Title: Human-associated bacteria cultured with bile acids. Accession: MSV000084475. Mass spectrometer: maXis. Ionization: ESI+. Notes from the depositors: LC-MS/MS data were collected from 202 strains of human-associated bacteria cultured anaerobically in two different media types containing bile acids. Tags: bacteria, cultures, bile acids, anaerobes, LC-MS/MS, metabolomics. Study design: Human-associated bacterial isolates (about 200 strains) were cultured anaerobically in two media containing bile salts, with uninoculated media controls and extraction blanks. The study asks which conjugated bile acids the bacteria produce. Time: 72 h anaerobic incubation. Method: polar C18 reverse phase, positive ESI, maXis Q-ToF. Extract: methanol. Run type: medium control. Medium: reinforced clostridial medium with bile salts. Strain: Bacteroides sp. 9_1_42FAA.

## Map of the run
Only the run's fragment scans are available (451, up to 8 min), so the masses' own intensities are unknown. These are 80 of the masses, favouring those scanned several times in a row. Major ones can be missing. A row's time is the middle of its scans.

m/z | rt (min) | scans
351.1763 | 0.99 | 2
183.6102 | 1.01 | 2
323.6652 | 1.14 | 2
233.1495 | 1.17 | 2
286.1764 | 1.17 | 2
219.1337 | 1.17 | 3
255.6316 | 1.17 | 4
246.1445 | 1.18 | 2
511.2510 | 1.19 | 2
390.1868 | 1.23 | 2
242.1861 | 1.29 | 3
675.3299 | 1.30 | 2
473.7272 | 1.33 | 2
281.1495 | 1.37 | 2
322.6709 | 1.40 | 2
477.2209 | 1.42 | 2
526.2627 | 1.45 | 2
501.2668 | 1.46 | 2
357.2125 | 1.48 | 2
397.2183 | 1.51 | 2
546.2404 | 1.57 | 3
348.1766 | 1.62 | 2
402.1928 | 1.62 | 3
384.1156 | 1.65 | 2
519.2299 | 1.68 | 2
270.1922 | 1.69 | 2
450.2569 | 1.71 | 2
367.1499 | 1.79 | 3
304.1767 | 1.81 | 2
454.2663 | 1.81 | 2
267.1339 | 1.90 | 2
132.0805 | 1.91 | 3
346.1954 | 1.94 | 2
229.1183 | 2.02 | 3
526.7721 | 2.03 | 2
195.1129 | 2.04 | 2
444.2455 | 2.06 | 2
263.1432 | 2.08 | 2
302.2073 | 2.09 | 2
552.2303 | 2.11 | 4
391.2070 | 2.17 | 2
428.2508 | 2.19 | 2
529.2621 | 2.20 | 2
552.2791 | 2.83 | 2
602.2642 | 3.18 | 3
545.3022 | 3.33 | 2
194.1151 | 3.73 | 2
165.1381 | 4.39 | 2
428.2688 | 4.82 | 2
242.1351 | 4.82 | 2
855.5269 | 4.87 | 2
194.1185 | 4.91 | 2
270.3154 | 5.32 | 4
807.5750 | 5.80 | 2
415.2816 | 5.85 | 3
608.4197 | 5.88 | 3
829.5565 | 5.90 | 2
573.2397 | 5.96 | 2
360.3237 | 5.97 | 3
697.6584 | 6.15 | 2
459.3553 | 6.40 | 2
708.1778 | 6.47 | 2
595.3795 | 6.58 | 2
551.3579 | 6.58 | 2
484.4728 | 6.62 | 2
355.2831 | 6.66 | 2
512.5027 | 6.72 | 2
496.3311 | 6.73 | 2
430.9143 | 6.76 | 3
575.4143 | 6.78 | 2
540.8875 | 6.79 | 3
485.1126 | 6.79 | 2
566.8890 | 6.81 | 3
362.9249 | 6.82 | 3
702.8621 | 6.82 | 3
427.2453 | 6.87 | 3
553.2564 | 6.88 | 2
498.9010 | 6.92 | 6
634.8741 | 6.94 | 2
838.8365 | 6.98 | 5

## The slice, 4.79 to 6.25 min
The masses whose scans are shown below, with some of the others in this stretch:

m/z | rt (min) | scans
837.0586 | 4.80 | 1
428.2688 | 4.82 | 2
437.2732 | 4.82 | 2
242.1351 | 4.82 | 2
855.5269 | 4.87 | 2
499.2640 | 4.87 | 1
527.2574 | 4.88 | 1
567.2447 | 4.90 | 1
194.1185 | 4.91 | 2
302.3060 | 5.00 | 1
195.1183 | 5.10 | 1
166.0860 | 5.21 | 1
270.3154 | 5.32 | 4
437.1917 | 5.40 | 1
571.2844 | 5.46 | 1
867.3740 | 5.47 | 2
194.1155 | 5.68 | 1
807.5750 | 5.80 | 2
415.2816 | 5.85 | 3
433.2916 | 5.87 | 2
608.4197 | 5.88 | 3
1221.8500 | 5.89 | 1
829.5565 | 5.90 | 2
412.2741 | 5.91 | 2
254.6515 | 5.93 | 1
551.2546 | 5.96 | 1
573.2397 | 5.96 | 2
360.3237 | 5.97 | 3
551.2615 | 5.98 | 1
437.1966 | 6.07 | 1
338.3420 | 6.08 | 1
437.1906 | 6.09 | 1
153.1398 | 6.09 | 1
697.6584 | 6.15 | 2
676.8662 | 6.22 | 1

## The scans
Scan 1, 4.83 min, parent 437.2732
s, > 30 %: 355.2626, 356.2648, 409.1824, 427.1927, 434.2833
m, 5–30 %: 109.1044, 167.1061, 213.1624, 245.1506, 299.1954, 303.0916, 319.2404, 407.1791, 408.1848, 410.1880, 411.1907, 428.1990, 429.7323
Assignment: Ion formula probably C25H41O4S+. A better scan would help confirm this. Some main peaks are unassigned, so the spectrum may be mixed.

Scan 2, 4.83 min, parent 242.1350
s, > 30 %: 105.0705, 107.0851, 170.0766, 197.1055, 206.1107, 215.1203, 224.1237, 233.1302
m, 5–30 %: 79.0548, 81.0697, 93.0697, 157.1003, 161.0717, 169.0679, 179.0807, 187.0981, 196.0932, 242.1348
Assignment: Neutral losses: H2O to 224.1237, C2H6O to 196.0932. No confident formula. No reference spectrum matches.

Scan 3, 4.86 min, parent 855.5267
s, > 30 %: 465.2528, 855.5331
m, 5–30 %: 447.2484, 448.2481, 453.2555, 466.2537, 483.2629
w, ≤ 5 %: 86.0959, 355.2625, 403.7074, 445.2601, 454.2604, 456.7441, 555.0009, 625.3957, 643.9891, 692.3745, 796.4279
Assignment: Small ions: 86.0959 C5H12N+. No confident formula. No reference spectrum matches.

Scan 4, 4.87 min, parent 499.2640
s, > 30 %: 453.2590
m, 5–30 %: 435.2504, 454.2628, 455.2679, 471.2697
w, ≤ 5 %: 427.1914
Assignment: Neutral losses: CH2O2 to 453.2590. Ion formula probably C27H40NaO7+. A better scan would help confirm this. Confidence 0.70.

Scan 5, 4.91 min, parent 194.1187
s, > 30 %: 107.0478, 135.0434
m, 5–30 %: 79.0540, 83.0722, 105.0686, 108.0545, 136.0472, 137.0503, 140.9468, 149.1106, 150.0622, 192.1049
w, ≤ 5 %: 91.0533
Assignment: Ion formula probably C11H16NO2+. A better scan would help confirm this.

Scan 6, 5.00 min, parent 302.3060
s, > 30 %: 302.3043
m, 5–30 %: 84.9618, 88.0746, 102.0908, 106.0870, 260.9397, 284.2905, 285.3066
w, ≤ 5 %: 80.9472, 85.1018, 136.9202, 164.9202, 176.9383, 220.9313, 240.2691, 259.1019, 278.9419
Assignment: C18H40NO2+; most likely C18H39NO2 as [M+H]+. No structure assigned.

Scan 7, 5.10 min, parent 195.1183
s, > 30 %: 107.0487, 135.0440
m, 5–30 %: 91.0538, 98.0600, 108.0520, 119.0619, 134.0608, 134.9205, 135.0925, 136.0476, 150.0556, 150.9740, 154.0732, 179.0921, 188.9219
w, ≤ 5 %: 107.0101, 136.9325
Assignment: Small ions: 91.0538 C7H7+. No confident formula. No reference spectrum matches.

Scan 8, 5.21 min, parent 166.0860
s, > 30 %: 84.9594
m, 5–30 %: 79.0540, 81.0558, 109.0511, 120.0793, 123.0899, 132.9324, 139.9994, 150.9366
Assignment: Neutral losses: CH2O2 to 120.0793. Composition C9H12NO2+; not identified further. Some main peaks are unassigned, so the spectrum may be mixed.

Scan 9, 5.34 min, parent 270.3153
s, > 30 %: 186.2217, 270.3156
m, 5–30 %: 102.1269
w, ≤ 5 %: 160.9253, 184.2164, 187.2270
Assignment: Composition C18H40N+; not identified further. A better scan would help confirm this. Confidence 0.97.

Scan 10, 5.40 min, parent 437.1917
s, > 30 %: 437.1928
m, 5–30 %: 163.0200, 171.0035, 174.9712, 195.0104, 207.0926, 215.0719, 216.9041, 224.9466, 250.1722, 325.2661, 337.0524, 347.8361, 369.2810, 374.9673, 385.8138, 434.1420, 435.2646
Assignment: Ion formula probably C24H30NaO6+. A better scan would help confirm this.

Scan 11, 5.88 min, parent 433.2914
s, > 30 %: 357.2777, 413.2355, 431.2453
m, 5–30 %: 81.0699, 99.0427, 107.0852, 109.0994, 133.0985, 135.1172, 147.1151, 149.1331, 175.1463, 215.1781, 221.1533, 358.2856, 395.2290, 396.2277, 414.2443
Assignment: Composition C24H42NaO5+; not identified further. This ion alone may not settle the call. Some main peaks are unassigned, so the spectrum may be mixed.

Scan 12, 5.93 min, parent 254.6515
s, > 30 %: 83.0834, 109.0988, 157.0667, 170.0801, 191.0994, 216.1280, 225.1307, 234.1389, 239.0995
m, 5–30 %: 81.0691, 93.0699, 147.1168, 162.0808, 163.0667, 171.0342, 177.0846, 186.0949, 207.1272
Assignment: No confident formula. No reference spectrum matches.

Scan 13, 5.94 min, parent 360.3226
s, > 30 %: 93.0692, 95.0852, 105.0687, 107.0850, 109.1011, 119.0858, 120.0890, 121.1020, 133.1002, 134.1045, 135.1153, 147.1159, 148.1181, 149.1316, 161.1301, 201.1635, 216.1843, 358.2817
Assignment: Ion formula probably C22H43NNaO+. This ion alone may not settle the call.

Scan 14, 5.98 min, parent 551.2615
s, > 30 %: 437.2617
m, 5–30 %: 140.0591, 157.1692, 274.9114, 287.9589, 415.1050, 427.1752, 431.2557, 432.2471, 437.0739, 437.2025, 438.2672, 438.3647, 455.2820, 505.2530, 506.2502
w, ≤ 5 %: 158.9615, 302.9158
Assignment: Neutral losses: CH2O2 to 505.2530. Ion formula probably C30H40NaO8+. A better scan would help confirm this. Some main peaks are unassigned, so the spectrum may be mixed.

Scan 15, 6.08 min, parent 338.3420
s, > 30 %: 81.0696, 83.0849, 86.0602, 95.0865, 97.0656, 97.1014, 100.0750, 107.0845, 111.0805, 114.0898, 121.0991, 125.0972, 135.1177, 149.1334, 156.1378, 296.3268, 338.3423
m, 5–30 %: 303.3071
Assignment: Fragment formulas: 111.0805 C7H11O+, 97.1014 C7H13+, 83.0849 C6H11+. C22H44NO+; most likely C22H43NO as [M+H]+. No structure assigned. Confidence 0.94. Likely class: Fatty Acyls.

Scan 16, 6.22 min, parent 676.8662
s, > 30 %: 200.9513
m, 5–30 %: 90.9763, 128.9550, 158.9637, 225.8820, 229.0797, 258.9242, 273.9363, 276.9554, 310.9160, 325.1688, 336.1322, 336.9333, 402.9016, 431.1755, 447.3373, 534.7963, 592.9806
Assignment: Likely inorganic or metal-containing ion. Confidence 0.65.

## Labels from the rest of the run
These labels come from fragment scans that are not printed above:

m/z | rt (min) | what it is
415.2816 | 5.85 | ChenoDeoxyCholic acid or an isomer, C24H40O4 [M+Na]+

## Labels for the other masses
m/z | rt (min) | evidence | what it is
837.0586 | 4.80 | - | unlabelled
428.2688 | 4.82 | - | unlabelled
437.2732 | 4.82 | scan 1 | tentatively C25H41O4S+ (the spectrum may be mixed)
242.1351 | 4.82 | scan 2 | unlabelled
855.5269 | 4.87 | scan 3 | unlabelled
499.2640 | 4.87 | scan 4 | tentatively C27H40NaO7+
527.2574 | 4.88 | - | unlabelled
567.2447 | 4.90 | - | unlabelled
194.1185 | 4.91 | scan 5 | tentatively C11H16NO2+
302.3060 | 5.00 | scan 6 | probably C18H39NO2 [M+H]+
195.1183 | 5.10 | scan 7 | unlabelled
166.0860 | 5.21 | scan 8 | probably C9H12NO2+ (the spectrum may be mixed)
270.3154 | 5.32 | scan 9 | probably C18H40N+
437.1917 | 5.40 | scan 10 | tentatively C24H30NaO6+
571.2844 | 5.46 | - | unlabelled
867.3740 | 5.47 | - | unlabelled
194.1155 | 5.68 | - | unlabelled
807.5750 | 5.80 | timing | probably [2M+Na]+ of the molecule that gives 415.2816 (ChenoDeoxyCholic acid or an isomer)
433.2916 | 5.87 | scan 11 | probably C24H42NaO5+ (the spectrum may be mixed)
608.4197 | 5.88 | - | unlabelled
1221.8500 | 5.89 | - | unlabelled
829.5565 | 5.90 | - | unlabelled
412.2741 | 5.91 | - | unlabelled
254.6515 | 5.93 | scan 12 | unlabelled
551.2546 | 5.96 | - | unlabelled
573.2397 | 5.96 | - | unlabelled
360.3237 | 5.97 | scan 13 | tentatively C22H43NNaO+
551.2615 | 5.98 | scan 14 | tentatively C30H40NaO8+ (the spectrum may be mixed)
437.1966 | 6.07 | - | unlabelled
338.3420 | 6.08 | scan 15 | probably C22H43NO [M+H]+
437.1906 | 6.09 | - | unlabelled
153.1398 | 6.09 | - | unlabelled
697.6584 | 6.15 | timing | probably [2M+Na]+ of the molecule that gives 338.3420 (C22H43NO)
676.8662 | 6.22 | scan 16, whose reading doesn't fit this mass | unlabelled

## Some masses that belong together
- At 5.85 min, 2 masses probably come from one molecule, ChenoDeoxyCholic acid or an isomer (C24H40O4): 415.2816 [M+Na]+ and 807.5750 [2M+Na]+.
- At 6.08 min, 2 masses probably come from one molecule, C22H43NO: 338.3420 [M+H]+ and 697.6584 [2M+Na]+.